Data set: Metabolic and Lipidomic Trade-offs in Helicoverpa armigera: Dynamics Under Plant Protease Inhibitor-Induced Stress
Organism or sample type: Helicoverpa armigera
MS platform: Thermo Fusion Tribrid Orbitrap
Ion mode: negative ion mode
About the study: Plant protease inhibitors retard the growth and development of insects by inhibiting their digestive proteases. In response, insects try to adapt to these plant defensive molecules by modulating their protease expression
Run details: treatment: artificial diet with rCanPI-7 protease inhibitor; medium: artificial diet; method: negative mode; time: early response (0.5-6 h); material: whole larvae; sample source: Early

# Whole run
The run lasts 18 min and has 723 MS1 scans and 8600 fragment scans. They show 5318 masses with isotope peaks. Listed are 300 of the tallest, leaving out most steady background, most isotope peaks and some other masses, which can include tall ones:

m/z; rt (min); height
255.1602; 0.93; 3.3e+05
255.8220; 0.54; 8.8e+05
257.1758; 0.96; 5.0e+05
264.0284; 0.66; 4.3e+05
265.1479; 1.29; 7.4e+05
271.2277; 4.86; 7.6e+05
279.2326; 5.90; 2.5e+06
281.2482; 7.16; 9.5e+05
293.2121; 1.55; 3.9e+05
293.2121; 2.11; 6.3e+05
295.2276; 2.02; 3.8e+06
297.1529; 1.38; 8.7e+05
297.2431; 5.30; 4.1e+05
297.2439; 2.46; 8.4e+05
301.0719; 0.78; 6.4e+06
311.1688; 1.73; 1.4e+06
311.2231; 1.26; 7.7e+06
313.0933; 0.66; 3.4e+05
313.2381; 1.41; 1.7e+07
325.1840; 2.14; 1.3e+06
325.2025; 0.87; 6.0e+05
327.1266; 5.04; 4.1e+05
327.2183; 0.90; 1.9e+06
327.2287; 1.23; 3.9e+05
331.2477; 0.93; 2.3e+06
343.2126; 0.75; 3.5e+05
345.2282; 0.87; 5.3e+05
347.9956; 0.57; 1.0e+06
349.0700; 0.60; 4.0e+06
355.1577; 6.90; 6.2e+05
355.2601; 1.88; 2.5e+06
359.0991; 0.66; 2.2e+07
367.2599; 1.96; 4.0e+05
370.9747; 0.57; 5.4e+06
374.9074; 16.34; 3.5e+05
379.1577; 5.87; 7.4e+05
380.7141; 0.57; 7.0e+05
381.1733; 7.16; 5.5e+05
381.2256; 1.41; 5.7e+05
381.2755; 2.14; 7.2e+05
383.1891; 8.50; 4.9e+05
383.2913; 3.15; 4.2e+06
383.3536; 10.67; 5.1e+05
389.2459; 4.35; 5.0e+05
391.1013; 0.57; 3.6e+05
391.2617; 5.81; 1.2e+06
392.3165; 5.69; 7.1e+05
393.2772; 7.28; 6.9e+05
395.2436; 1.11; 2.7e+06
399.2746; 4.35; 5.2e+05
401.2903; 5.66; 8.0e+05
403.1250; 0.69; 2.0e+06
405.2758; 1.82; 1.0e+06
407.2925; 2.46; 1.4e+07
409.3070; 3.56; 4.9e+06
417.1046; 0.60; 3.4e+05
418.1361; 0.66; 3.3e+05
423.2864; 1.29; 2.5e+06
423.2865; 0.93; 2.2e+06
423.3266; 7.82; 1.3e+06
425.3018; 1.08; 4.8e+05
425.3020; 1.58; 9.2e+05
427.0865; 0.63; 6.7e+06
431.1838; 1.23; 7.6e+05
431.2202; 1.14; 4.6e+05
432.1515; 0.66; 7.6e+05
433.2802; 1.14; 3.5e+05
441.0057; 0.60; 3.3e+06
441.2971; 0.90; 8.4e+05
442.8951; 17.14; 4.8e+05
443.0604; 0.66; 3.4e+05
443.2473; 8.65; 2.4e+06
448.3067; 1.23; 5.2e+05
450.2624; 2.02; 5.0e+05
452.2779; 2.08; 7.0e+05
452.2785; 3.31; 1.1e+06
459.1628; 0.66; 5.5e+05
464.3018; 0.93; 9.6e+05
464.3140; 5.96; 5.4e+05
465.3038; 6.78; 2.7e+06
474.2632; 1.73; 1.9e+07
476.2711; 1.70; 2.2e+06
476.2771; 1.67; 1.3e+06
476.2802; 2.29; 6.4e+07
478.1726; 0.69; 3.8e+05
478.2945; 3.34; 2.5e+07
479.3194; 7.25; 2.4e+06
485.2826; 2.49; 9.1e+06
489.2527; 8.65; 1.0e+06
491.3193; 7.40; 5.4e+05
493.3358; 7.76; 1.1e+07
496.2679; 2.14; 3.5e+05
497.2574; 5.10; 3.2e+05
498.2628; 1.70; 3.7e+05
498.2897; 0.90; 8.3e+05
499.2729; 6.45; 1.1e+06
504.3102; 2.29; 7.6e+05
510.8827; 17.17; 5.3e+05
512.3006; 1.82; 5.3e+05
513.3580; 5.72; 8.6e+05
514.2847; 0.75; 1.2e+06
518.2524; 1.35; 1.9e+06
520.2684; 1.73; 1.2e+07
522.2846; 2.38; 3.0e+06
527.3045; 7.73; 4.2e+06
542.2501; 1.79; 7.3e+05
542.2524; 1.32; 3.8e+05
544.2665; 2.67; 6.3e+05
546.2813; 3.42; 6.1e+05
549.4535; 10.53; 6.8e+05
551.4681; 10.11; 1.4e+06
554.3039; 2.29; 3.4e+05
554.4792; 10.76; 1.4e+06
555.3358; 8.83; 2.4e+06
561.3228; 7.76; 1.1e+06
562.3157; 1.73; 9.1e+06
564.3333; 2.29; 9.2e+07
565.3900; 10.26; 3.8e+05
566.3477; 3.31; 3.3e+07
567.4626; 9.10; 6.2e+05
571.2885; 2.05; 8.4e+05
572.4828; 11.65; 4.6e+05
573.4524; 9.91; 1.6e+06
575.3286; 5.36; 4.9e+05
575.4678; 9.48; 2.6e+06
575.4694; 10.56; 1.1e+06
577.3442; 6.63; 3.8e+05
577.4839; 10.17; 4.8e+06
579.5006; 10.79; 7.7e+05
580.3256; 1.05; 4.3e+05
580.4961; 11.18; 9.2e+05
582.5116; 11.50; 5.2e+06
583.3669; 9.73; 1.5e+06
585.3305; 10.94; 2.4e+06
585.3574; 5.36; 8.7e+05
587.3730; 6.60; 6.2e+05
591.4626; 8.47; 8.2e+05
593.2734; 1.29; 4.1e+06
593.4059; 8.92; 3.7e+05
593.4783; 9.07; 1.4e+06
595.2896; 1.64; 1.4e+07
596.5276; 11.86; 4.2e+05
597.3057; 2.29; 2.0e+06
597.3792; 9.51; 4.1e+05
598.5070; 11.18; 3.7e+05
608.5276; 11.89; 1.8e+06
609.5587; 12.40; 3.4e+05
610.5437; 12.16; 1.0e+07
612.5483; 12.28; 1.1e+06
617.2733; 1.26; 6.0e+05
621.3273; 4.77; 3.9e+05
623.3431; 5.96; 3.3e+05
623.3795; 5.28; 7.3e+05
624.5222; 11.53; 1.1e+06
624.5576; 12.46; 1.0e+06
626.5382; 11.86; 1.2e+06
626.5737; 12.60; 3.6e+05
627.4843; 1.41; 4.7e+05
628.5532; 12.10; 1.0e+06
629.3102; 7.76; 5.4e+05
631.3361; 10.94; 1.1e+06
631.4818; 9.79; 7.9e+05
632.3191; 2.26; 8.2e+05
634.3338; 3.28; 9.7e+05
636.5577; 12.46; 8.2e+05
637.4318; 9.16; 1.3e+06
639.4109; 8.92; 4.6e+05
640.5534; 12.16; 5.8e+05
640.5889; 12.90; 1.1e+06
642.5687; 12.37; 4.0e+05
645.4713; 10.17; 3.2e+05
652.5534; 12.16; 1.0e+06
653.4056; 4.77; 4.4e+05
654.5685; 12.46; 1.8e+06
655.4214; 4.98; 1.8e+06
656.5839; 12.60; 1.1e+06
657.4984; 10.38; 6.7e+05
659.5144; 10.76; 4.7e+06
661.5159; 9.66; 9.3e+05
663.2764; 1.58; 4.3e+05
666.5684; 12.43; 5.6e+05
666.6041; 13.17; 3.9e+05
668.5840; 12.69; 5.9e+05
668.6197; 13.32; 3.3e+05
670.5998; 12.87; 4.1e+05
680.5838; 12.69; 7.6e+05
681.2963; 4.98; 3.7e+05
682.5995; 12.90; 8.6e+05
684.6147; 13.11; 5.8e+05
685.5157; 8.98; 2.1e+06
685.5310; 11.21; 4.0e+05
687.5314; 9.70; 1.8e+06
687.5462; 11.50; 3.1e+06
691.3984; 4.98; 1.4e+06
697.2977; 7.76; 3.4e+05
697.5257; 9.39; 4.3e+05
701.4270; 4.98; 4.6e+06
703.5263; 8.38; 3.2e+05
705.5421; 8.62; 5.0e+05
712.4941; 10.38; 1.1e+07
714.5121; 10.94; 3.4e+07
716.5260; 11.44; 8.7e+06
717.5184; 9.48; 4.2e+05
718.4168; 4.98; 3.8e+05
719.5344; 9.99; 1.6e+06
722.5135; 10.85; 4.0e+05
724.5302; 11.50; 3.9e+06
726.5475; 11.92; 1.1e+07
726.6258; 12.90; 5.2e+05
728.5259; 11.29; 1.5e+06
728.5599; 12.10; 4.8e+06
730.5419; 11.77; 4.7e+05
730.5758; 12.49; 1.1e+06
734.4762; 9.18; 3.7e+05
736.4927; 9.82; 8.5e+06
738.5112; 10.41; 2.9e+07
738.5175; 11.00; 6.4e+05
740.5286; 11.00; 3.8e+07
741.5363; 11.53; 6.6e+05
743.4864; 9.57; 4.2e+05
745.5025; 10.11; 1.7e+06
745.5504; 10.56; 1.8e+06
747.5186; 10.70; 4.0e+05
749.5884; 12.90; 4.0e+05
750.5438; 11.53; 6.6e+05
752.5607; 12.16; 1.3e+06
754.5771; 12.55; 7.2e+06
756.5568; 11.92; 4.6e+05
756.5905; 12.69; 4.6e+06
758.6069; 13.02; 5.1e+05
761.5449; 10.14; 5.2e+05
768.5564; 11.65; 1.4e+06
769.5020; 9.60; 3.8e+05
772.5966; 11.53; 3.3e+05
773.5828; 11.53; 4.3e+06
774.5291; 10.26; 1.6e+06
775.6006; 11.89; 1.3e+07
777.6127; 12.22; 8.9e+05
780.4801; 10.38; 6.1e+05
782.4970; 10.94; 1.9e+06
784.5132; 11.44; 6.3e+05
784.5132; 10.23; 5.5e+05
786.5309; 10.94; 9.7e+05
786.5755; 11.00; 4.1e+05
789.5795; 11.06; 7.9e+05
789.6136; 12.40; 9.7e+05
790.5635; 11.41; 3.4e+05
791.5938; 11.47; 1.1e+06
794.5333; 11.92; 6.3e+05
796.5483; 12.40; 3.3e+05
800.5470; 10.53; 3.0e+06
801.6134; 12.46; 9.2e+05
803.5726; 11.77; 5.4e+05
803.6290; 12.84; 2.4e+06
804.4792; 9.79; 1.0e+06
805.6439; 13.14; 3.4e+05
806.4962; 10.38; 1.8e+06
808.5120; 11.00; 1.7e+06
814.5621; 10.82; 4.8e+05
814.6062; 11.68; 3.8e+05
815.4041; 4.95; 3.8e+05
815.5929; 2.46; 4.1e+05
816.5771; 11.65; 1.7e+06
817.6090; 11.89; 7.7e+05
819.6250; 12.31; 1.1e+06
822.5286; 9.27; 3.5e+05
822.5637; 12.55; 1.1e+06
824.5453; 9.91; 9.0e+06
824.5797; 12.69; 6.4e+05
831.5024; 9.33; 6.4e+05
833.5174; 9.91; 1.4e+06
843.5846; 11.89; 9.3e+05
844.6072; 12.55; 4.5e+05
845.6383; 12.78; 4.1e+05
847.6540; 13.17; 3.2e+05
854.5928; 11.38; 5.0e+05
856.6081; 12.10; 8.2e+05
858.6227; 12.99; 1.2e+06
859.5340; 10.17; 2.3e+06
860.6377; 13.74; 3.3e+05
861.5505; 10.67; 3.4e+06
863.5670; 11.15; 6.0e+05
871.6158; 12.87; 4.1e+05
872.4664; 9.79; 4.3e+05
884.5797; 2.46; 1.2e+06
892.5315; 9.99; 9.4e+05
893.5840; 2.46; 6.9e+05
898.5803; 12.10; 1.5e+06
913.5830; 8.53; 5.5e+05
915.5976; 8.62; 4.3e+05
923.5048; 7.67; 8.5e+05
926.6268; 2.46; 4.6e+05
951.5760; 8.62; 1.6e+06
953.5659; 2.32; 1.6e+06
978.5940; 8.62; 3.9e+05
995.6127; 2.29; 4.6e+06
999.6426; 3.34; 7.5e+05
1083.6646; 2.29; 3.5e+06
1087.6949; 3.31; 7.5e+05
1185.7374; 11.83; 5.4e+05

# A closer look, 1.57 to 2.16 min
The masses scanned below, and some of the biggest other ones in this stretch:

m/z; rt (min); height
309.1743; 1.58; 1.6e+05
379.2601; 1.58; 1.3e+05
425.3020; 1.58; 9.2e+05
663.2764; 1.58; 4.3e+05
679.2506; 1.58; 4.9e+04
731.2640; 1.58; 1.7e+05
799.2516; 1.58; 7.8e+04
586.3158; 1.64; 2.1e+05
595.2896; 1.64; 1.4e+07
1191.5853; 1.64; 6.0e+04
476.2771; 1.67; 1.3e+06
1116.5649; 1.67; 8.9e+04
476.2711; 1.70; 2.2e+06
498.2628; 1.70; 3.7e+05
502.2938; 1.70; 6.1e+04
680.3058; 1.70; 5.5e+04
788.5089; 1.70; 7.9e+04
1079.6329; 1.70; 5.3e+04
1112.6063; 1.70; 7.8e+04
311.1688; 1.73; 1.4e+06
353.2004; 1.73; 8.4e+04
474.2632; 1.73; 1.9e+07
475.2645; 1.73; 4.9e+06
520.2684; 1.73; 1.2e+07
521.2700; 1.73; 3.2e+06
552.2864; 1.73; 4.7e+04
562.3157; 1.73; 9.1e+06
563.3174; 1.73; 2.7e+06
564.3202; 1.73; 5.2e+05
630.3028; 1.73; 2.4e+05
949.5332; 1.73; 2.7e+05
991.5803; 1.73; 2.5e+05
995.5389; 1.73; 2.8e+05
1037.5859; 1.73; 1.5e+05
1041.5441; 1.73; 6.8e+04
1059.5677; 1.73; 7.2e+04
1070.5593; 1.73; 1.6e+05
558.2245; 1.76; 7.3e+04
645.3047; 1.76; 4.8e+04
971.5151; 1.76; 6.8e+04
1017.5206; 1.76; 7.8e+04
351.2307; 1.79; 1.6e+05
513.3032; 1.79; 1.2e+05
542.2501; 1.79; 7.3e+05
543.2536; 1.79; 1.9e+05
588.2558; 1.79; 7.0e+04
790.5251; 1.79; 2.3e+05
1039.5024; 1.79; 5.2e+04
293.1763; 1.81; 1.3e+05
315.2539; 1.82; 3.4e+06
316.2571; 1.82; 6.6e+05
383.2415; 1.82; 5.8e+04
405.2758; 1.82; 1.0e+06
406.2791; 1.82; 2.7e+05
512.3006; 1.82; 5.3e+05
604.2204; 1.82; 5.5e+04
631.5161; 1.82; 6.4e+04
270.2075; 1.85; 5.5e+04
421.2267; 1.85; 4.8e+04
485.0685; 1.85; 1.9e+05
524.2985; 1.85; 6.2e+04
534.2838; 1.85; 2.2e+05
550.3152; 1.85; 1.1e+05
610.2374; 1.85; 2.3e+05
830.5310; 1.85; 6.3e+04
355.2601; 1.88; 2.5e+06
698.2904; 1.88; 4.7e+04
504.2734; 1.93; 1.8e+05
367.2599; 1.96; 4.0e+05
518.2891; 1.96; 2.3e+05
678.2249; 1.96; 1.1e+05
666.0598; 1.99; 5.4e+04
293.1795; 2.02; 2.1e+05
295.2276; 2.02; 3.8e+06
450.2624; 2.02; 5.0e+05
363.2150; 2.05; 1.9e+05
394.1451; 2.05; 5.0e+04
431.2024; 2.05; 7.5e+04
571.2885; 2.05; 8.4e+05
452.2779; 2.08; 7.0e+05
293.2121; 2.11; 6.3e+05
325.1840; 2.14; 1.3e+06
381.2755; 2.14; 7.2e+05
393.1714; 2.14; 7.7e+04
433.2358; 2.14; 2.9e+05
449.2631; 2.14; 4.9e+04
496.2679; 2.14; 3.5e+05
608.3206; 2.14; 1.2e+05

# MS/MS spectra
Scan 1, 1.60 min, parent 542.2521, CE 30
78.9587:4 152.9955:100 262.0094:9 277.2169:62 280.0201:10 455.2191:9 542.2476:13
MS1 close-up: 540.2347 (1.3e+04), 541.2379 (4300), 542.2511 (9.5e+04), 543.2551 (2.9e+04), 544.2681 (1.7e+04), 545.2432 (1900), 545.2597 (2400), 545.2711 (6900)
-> Likely the lipid LPS 18:2 (C24H44NO9P, [M+Na-2H]-). Another ion of the same compound would help confirm this. Confidence 0.83.
Peak formulas, by exact mass:
542.2476: precursor
280.0201: C6H12NNaO8P-
277.2169: C18H29O2-
262.0094: C6H10NNaO7P-

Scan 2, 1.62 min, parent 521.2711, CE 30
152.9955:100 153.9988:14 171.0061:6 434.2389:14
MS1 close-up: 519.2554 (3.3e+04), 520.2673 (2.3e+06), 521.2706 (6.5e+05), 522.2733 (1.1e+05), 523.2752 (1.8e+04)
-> Ion formula C24H43NO9P-; adduct and structure open. Confidence 0.98. Likely class: Glycerophospholipids. The selected precursor is its M+1 isotope peak.

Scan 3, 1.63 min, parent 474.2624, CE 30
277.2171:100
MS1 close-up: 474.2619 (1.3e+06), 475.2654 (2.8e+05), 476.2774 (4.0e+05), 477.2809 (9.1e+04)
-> Likely the lipid LPE 18:3 (C23H42NO7P, [M-H]-). Confidence 0.87.
Peak formulas, by exact mass:
277.2171: C18H29O2-

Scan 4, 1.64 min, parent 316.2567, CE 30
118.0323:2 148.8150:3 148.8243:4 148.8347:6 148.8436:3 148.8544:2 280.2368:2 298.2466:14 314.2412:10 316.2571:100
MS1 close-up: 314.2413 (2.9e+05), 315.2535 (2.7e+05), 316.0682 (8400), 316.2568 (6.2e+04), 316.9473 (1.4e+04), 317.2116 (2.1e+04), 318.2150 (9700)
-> Best ion formula, uncertain: C18H35O4-. The selected precursor is its M+1 isotope peak.

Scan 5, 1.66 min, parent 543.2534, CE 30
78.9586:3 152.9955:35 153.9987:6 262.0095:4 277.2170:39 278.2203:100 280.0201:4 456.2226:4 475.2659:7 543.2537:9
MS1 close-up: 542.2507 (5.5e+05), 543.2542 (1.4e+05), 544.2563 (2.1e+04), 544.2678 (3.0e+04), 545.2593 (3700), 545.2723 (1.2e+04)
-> Best ion formula, uncertain: C26H41NO9P-. The selected precursor is its M+1 isotope peak.

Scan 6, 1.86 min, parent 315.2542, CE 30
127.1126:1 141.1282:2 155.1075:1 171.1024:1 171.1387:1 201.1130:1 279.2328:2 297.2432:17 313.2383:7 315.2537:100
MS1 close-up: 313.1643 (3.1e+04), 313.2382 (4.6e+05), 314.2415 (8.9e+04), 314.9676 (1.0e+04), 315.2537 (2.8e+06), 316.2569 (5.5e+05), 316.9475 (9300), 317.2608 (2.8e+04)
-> C18H36O4, seen as [M-H]-. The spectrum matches 9,10-Dihydroxystearic acid, CCCCCCCCC(O)C(O)CCCCCCCC(=O)O (MSI level 2). The spectrum does not place double bonds or branches.
Peak formulas, by exact mass:
315.2537: precursor
297.2432: C18H33O3-
279.2328: C18H31O2-
201.1130: C10H17O4-
171.1387: C10H19O2-
171.1024: C9H15O3-
155.1075: C9H15O2-
141.1282: C9H17O-
127.1126: C8H15O-

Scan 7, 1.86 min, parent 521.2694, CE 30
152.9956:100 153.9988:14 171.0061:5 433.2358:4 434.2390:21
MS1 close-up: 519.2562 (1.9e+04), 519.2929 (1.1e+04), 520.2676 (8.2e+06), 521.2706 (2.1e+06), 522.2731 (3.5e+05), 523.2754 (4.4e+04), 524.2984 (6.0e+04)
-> Best ion formula, uncertain: C24H43NO9P-. The selected precursor is its M+1 isotope peak. Confidence 0.84.

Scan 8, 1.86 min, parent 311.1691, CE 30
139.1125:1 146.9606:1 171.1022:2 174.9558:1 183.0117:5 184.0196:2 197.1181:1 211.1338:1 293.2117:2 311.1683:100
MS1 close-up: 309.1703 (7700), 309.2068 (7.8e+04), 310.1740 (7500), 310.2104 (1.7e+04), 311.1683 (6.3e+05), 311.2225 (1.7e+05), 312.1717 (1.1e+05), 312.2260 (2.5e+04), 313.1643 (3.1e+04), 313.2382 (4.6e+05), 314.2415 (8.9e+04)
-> C17H27O3S-; most likely C17H28O3S as [M-H]-. No structure assigned. Confidence 0.97.
Peak formulas, by exact mass:
311.1683: precursor
211.1338: C12H19O3-
197.1181: C11H17O3-
184.0196: C8H8O3S-•
183.0117: C8H7O3S-
171.1022: C9H15O3-
139.1125: C9H15O-
Structure candidates for C17H28O3S [M-H]-, most likely first:
4-undecan-2-ylbenzenesulfonic acid, CCCCCCCCCC(C)c1ccc(S(=O)(=O)O)cc1 8%
4-undecan-3-ylbenzenesulfonic acid, CCCCCCCCC(CC)c1ccc(S(=O)(=O)O)cc1 6%
none of these 86%

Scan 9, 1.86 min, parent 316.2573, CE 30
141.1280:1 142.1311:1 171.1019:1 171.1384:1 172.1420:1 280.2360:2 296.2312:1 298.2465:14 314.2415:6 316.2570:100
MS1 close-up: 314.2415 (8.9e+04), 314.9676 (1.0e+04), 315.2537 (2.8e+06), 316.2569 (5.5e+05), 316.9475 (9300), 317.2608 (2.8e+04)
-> Ion formula C18H35O4-; adduct and structure open. The selected precursor is its M+1 isotope peak.

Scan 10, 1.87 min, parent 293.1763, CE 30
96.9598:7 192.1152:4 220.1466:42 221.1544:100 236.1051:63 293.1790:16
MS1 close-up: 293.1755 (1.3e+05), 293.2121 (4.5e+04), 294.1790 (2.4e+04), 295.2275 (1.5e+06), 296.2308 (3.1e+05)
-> Precursor ion composition C17H25O4-; no structure assigned.
Peak formulas, by exact mass:
293.1790: precursor
236.1051: C13H16O4-•
221.1544: C14H21O2-
220.1466: C14H20O2-•

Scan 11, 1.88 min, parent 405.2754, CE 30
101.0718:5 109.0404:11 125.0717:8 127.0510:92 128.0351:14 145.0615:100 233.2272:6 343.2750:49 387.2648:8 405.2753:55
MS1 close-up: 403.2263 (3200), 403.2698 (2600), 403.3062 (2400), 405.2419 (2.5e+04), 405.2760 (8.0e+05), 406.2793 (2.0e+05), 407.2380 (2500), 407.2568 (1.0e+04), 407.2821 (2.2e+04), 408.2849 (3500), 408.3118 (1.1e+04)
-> Likely the lipid FA 18:3 amide of glutamine (C23H38N2O4, [M-H]-). Confidence 0.73.
Peak formulas, by exact mass:
405.2753: precursor
387.2648: C23H35N2O3-
343.2750: C22H35N2O-
233.2272: C17H29-
145.0615: C5H9N2O3-
128.0351: C5H6NO3-
127.0510: C5H7N2O2-
125.0717: C6H9N2O-
109.0404: C5H5N2O-
101.0718: C4H9N2O-

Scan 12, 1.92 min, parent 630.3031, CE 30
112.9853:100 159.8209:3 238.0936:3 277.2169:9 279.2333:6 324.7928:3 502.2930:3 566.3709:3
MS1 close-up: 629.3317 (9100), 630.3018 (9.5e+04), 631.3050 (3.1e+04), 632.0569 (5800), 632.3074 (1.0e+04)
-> Ion formula C28H50NNaO11P-; adduct and structure open. Another ion of the same compound would help confirm this. Confidence 0.98.
Peak formulas, by exact mass:
279.2333: C18H31O2-
277.2169: C18H29O2-
112.9853: C2H2NaO4-

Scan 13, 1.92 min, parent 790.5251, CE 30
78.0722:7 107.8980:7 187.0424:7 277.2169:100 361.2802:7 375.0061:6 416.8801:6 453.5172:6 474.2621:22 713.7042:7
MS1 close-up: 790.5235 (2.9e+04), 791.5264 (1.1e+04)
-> Best ion formula, uncertain: C41H77NO11P-. This scan alone may not settle the call. Confidence 0.73.
Peak formulas, by exact mass:
474.2621: C23H41NO7P-
277.2169: C18H29O2-

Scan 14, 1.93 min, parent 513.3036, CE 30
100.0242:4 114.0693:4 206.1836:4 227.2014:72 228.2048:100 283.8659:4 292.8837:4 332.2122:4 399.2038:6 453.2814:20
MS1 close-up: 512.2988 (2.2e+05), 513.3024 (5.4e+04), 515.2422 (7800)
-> Ion formula C23H47NO9P-; adduct and structure open. The selected precursor is its M+1 isotope peak.

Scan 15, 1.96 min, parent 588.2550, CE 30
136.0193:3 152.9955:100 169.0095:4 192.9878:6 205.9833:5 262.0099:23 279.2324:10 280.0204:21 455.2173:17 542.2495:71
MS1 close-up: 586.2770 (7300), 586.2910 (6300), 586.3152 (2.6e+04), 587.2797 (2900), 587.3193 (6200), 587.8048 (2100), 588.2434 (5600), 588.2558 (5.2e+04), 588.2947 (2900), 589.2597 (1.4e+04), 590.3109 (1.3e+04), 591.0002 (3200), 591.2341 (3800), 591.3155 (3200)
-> This mass peaks at the same time as that of scan 1, and together they fit one molecule, C24H44NO9P, as [M+Na-2H]- there and [M-H+HCOONa]- here. The ion is then C25H44NNaO11P-.
Peak formulas, by exact mass:
542.2495: C24H42NNaO9P-
455.2173: C21H37NaO7P-
280.0204: C6H12NNaO8P-
279.2324: C18H31O2-
262.0099: C6H10NNaO7P-
205.9833: C3H6NNaO6P-
192.9878: C3H7NaO6P-

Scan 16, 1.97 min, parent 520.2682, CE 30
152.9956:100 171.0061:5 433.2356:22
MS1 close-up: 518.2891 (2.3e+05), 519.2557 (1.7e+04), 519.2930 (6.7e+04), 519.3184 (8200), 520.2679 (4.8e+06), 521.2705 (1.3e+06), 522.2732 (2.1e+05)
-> This mass peaks at the same time as that of scan 1, and the two masses fit one molecule, C24H44NO9P, as [M+Na-2H]- there and [M-H]- here. The ion is then C24H43NO9P-.
Peak formulas, by exact mass:
433.2356: C21H38O7P-
171.0061: C3H8O6P-
152.9956: C3H6O5P-

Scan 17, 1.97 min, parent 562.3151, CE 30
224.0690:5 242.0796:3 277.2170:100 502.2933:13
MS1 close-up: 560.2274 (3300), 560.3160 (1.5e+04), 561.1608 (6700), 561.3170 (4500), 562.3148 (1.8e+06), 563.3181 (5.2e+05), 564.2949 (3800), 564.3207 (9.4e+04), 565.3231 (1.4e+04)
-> Lipid: LPC 18:3 (C26H48NO7P, [M+HCOO]-). The chain is known only by its carbons and double bonds.
Peak formulas, by exact mass:
502.2933: C25H45NO7P-
277.2170: C18H29O2-
224.0690: C7H15NO5P-

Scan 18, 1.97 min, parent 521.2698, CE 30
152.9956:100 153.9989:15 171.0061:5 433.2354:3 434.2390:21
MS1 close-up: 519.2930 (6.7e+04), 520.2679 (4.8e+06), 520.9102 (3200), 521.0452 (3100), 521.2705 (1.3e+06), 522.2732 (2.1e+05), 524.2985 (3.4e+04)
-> Best ion formula, uncertain: C24H43NO9P-. The selected precursor is its M+1 isotope peak. Confidence 0.86.

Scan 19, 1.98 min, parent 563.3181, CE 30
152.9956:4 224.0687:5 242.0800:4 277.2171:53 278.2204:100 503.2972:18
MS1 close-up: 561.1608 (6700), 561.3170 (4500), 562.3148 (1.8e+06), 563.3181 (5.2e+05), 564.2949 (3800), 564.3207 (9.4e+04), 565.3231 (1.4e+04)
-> Ion formula C27H49NO9P-; adduct and structure open. The selected precursor is its M+1 isotope peak.

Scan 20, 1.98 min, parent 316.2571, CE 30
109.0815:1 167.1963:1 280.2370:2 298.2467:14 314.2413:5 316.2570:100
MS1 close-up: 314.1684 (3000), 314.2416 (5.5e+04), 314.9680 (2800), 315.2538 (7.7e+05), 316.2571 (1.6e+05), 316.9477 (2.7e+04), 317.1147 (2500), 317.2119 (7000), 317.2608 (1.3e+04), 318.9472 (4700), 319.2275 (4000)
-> Ion formula C18H35O4-; adduct and structure open. The selected precursor is its M+1 isotope peak.

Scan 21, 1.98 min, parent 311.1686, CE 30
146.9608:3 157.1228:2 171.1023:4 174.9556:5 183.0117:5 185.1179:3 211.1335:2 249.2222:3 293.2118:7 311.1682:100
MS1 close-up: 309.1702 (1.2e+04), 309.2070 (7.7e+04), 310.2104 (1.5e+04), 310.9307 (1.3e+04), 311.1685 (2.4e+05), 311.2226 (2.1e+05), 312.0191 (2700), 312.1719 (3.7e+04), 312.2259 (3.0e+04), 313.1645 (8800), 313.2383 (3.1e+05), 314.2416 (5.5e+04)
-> C17H27O3S-; most likely C17H28O3S as [M-H]-. No structure assigned. Confidence 0.94. Likely class: Benzene and substituted derivatives.
Peak formulas, by exact mass:
311.1682: precursor
211.1335: C12H19O3-
185.1179: C10H17O3-
183.0117: C8H7O3S-
171.1023: C9H15O3-
157.1228: C9H17O2-
Structure candidates for C17H28O3S [M-H]-, most likely first:
4-undecan-2-ylbenzenesulfonic acid, CCCCCCCCCC(C)c1ccc(S(=O)(=O)O)cc1 8%
4-undecan-3-ylbenzenesulfonic acid, CCCCCCCCC(CC)c1ccc(S(=O)(=O)O)cc1 6%
none of these 86%

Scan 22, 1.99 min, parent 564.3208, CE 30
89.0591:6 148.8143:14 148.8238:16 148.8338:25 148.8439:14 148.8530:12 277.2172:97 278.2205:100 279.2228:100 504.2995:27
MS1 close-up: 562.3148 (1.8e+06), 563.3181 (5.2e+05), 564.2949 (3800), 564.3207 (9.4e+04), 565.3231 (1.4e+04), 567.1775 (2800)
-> Best ion formula, uncertain: C27H49NO9P-. The selected precursor is its M+2 isotope peak.

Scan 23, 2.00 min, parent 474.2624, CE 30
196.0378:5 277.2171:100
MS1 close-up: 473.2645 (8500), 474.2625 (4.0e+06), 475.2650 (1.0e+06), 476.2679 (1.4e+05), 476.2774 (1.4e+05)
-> C21H42NNaO7P-; most likely C21H44NO7P as [M+Na-2H]-. No structure assigned. Another ion of the same compound would help confirm this. Confidence 0.80.
Peak formulas, by exact mass:
277.2171: C18H29O2-

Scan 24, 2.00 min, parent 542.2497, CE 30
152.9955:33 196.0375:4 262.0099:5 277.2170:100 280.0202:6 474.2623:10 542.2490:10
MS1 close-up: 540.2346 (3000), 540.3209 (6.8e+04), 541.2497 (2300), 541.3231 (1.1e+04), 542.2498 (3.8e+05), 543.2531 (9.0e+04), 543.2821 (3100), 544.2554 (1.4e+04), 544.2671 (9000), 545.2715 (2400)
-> This mass peaks at the same time as that of scan 3, and the two masses fit one molecule, C23H42NO7P, as [M-H]- there and [M-H+HCOONa]- here. Likely the lipid LPE 18:3 (C23H42NO7P, [M-H+HCOONa]-). Another ion of the same compound would help confirm this. Confidence 0.71.
Peak formulas, by exact mass:
542.2490: precursor
280.0202: C6H12NNaO8P-
277.2170: C18H29O2-
262.0099: C6H10NNaO7P-

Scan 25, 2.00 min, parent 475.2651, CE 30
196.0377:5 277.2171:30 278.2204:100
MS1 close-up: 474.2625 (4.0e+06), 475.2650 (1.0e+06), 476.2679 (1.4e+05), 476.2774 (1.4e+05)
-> Ion formula C23H41NO7P-; adduct and structure open. The selected precursor is its M+1 isotope peak.

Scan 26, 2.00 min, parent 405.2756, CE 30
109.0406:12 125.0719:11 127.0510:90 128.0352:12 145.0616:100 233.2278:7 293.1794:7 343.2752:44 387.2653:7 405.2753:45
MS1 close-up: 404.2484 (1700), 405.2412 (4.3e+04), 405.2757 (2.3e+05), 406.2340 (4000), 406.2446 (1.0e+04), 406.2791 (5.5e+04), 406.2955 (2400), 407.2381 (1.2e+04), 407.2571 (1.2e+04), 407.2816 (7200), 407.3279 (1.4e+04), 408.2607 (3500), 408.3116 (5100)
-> Likely the lipid FA 18:3 amide of glutamine (C23H38N2O4, [M-H]-). Confidence 0.73.
Peak formulas, by exact mass:
405.2753: precursor
387.2653: C23H35N2O3-
343.2752: C22H35N2O-
233.2278: C17H29-
145.0616: C5H9N2O3-
128.0352: C5H6NO3-
127.0510: C5H7N2O2-
125.0719: C6H9N2O-
109.0406: C5H5N2O-

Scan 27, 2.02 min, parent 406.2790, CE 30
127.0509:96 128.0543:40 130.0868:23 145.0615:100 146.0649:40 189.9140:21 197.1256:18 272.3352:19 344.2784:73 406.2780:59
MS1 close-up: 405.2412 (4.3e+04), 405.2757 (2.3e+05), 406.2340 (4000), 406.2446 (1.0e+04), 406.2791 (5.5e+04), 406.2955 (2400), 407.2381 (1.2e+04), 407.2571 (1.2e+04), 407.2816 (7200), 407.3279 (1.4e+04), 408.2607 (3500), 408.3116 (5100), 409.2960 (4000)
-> Ion formula C23H37N2O4-; adduct and structure open. The selected precursor is its M+1 isotope peak.

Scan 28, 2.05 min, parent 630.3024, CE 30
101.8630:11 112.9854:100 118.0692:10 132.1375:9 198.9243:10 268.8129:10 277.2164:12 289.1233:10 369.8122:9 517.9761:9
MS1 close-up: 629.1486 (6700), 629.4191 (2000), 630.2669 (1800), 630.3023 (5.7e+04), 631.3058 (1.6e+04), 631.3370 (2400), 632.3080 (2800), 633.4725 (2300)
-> Appears at about the same time as scan 17, and together they fit one molecule, C26H48NO7P, as [M+HCOO]- there and [M+HCOO+HCOONa]- here. So this ion is probably C28H50NNaO11P-.
Peak formulas, by exact mass:
289.1233: C20H17O2-
277.2164: C18H29O2-
112.9854: C2H2NaO4-

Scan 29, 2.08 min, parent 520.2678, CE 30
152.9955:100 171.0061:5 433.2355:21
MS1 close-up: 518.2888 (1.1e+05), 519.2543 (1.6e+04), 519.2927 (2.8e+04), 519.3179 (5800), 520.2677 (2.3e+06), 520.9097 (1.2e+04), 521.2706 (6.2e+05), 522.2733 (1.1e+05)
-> This mass peaks at the same time as that of scan 1, and the two masses fit one molecule, C24H44NO9P, as [M+Na-2H]- there and [M-H]- here. The ion is then C24H43NO9P-.
Peak formulas, by exact mass:
433.2355: C21H38O7P-
171.0061: C3H8O6P-
152.9955: C3H6O5P-

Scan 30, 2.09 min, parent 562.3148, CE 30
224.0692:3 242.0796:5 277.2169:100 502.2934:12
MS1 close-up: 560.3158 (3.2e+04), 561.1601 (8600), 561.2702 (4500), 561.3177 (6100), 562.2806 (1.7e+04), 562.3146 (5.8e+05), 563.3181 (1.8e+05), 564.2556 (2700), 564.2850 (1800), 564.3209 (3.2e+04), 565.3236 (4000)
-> LPC 18:3, C26H48NO7P, [M+HCOO]-; lysophosphatidylcholine by its class-specific fragments. The chain is known only by its carbons and double bonds.
Peak formulas, by exact mass:
502.2934: C25H45NO7P-
277.2169: C18H29O2-
242.0796: C7H17NO6P-

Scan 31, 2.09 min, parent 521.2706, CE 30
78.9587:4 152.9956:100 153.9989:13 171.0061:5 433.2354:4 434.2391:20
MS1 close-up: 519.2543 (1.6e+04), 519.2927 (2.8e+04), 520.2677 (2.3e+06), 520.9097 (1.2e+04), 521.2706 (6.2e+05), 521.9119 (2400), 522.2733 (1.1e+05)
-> Ion formula C24H43NO9P-; adduct and structure open. The selected precursor is its M+1 isotope peak. Confidence 0.97.

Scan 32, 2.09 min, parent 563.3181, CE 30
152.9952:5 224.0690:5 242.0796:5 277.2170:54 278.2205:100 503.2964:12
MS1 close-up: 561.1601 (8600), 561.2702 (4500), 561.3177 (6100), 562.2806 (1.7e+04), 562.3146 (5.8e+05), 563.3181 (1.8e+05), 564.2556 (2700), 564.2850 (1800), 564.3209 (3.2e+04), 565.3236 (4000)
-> Ion formula C27H49NO9P-; adduct and structure open. The selected precursor is its M+1 isotope peak.

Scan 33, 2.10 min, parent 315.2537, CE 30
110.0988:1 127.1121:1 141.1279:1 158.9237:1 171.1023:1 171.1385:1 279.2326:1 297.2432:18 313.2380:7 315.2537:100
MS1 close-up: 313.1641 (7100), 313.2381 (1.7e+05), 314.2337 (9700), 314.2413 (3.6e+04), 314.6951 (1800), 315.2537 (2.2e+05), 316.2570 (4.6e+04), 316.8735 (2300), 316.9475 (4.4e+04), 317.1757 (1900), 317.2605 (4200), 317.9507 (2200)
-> 9,10-Dihydroxystearic acid, C18H36O4, [M-H]-, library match (level 2). SMILES CCCCCCCCC(O)C(O)CCCCCCCC(=O)O Chain, branch and double-bond positions are not determined.
Peak formulas, by exact mass:
315.2537: precursor
297.2432: C18H33O3-
279.2326: C18H31O2-
171.1385: C10H19O2-
171.1023: C9H15O3-
141.1279: C9H17O-
127.1121: C8H15O-

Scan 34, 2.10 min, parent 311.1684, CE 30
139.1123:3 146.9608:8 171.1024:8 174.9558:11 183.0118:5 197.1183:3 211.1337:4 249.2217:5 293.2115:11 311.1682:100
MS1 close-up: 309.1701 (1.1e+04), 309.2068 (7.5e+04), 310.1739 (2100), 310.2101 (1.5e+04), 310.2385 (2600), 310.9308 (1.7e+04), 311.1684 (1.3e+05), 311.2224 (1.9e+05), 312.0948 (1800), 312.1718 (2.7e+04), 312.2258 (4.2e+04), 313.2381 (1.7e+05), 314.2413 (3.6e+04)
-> C17H27O3S-; most likely C17H28O3S as [M-H]-. No structure assigned. The spectrum may be mixed.

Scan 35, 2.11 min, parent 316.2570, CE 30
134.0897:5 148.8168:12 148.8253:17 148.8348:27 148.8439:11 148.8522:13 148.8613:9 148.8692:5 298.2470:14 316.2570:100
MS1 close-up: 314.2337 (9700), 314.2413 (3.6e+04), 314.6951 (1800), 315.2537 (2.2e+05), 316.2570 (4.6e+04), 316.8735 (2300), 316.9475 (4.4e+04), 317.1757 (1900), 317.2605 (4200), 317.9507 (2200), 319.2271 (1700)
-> Best ion formula, uncertain: C18H35O4-. The selected precursor is its M+1 isotope peak.

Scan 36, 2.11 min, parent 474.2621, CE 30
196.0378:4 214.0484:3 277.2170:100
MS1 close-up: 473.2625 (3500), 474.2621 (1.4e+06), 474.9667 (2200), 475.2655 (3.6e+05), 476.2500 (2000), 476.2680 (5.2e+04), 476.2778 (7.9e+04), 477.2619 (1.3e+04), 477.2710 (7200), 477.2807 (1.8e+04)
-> C21H42NNaO7P-; most likely C21H44NO7P as [M+Na-2H]-. No structure assigned. Another ion of the same compound would help confirm this. Confidence 0.83.
Peak formulas, by exact mass:
277.2170: C18H29O2-

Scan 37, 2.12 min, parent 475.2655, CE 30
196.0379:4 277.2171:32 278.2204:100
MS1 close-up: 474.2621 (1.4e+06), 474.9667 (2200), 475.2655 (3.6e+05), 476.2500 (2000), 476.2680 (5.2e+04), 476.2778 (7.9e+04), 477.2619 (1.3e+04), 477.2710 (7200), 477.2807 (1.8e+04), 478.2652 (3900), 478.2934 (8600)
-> Ion formula C23H41NO7P-; adduct and structure open. The selected precursor is its M+1 isotope peak.

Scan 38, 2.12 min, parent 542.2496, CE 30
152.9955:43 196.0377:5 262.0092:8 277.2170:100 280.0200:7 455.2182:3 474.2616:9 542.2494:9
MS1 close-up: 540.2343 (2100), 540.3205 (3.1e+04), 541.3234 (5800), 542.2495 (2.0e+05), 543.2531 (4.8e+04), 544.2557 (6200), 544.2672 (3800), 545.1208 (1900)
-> This mass peaks at the same time as that of scan 3, and the two masses fit one molecule, C23H42NO7P, as [M-H]- there and [M-H+HCOONa]- here. Likely the lipid LPE 18:3 (C23H42NO7P, [M-H+HCOONa]-). Another ion of the same compound would help confirm this. Confidence 0.71.
Peak formulas, by exact mass:
542.2494: precursor
280.0200: C6H12NNaO8P-
277.2170: C18H29O2-
262.0092: C6H10NNaO7P-

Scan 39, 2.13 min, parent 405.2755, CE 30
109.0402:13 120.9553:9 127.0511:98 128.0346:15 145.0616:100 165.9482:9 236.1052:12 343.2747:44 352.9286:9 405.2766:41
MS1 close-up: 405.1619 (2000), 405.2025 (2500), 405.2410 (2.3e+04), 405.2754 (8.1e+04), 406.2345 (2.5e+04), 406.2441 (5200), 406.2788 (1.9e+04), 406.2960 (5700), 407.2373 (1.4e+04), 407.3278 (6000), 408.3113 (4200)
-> Likely the lipid FA 18:3 amide of glutamine (C23H38N2O4, [M-H]-). Confidence 0.70.
Peak formulas, by exact mass:
405.2766: precursor
343.2747: C22H35N2O-
236.1052: C13H16O4-•
145.0616: C5H9N2O3-
128.0346: C5H6NO3-
127.0511: C5H7N2O2-
109.0402: C5H5N2O-

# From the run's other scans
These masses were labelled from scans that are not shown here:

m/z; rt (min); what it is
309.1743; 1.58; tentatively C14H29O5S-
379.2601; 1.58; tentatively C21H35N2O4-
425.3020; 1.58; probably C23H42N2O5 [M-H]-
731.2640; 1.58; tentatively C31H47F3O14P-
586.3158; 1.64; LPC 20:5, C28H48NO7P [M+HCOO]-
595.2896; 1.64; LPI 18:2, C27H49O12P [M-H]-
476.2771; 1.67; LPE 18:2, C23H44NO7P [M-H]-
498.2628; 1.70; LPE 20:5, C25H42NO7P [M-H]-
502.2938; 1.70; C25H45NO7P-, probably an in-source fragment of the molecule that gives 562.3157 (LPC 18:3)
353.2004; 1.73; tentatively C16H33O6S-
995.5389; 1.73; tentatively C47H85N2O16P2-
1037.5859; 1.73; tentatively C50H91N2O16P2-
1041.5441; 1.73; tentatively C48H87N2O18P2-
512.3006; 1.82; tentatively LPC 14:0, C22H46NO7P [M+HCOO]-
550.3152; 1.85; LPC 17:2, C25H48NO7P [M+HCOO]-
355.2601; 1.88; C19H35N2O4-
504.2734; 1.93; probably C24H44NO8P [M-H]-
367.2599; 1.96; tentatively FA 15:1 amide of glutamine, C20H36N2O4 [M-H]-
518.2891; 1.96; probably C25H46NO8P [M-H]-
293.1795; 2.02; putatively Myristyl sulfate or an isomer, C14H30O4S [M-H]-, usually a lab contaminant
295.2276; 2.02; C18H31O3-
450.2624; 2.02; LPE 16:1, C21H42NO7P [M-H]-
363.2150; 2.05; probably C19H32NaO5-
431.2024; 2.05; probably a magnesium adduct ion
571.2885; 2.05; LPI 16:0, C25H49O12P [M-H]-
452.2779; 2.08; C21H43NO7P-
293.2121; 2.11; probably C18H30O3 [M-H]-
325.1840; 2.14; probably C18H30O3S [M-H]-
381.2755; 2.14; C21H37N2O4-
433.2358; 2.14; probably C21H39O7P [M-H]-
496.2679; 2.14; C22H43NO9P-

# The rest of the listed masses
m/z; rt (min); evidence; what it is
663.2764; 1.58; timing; probably [M-H+HCOONa]- of the molecule that gives 595.2896 (LPI 18:2)
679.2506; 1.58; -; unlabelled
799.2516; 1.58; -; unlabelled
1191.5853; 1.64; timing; probably [2M-H]- of the molecule that gives 595.2896 (LPI 18:2)
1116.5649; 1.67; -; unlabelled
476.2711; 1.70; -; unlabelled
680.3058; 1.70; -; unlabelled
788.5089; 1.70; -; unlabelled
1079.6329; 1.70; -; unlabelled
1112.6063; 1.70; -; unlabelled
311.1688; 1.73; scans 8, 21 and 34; probably C17H28O3S [M-H]-
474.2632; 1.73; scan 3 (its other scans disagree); likely LPE 18:3, C23H42NO7P [M-H]-
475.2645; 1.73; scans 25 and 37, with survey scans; probably an isotope peak of 474.2632
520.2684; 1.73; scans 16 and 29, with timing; probably [M+HCOO]- of the molecule that gives 474.2632 (likely LPE 18:3)
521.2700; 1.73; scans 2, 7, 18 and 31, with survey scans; probably an isotope peak of 520.2684
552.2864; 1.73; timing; probably [M+Cl]- of the molecule that gives 562.3157 (LPC 18:3)
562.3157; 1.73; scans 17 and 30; LPC 18:3, C26H48NO7P [M+HCOO]-
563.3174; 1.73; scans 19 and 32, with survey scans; probably an isotope peak of 562.3157
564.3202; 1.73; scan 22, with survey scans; probably an isotope peak of 562.3157
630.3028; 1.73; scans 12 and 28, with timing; probably [M+HCOO+HCOONa]- of the molecule that gives 562.3157 (LPC 18:3)
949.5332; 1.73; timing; probably [2M-H]- of the molecule that gives 474.2632 (likely LPE 18:3)
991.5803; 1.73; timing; probably [M-H]- of the molecule that gives 1037.5859 (tentatively C49H90N2O14P2)
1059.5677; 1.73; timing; probably [M-H+HCOONa]- of the molecule that gives 1037.5859 (tentatively C49H90N2O14P2)
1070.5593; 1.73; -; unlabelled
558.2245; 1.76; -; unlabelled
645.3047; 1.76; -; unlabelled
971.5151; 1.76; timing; probably [2M+Na-2H]- of the molecule that gives 474.2632 (likely LPE 18:3)
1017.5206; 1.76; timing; probably [M-H+HCOONa]- of the molecule that gives 995.5389 (tentatively C46H84N2O14P2)
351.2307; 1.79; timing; probably [M+Cl]- of the molecule that gives 315.2539 (putatively 9,10-Dihydroxystearic acid or an isomer)
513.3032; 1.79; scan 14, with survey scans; probably an isotope peak of 512.2991
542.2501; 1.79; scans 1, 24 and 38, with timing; likely LPS 18:2, C24H44NO9P [M+Na-2H]-, though it may just be [M-H+HCOONa]- of the molecule that gives 474.2632 (likely LPE 18:3)
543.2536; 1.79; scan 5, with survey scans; probably an isotope peak of 542.2501
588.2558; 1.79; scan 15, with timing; tentatively C25H44NNaO11P-, though it may just be [M+CF3COO]- of the molecule that gives 474.2632 (likely LPE 18:3)
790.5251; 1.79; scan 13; tentatively C41H77NO11P-
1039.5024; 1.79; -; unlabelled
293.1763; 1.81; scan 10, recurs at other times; C17H25O4- (perhaps background, or a peak's tail)
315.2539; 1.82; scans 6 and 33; putatively 9,10-Dihydroxystearic acid or an isomer, C18H36O4 [M-H]-
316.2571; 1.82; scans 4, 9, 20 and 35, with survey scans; probably an isotope peak of 315.2539
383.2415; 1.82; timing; probably [M-H+HCOONa]- of the molecule that gives 315.2539 (putatively 9,10-Dihydroxystearic acid or an isomer)
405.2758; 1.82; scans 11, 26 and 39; likely FA 18:3 amide of glutamine, C23H38N2O4 [M-H]-
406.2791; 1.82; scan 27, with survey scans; probably an isotope peak of 405.2758
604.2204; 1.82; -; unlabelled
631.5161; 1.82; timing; probably [2M-H]- of the molecule that gives 315.2539 (putatively 9,10-Dihydroxystearic acid or an isomer)
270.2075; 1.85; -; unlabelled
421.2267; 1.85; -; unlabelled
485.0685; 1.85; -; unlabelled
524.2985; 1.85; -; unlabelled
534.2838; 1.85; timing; probably [M-H+HCOONa]- of the molecule that gives 512.3006 (tentatively LPC 14:0)
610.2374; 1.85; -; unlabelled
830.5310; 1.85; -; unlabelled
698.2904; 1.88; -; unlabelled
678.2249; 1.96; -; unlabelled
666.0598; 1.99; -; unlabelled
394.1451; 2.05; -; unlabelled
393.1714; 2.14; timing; probably [M-H+HCOONa]- of the molecule that gives 325.1840 (C18H30O3S)
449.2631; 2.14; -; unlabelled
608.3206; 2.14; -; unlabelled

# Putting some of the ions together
- At 1.64 min, 3 masses probably come from one molecule, LPI 18:2 (C27H49O12P): 595.2896 [M-H]-, 663.2764 [M-H+HCOONa]- and 1191.5853 [2M-H]-.
- At 1.73 min, 4 masses probably come from one molecule, likely LPE 18:3 (C23H42NO7P): 474.2632 [M-H]-, 520.2684 [M+HCOO]-, 949.5332 [2M-H]- and 971.5151 [2M+Na-2H]-.
- At 1.73 min, 4 masses probably come from one molecule, LPC 18:3 (C26H48NO7P): 562.3157 [M+HCOO]-, 552.2864 [M+Cl]-, 630.3028 [M+HCOO+HCOONa]- and 502.2938 fragment.
- At 1.73 min, 2 masses probably come from one molecule, C46H84N2O14P2: 995.5389 [M+HCOO]- and 1017.5206 [M-H+HCOONa]-.
- At 1.73 min, 3 masses probably come from one molecule, C49H90N2O14P2: 1037.5859 [M+HCOO]-, 991.5803 [M-H]- and 1059.5677 [M-H+HCOONa]-.
- At 1.82 min, 4 masses probably come from one molecule, putatively 9,10-Dihydroxystearic acid or an isomer (C18H36O4): 315.2539 [M-H]-, 351.2307 [M+Cl]-, 383.2415 [M-H+HCOONa]- and 631.5161 [2M-H]-.
- At 1.82 min, 2 masses probably come from one molecule, tentatively LPC 14:0 (C22H46NO7P): 512.3006 [M+HCOO]- and 534.2838 [M-H+HCOONa]-.
- At 2.14 min, 2 masses probably come from one molecule, C18H30O3S: 325.1840 [M-H]- and 393.1714 [M-H+HCOONa]-.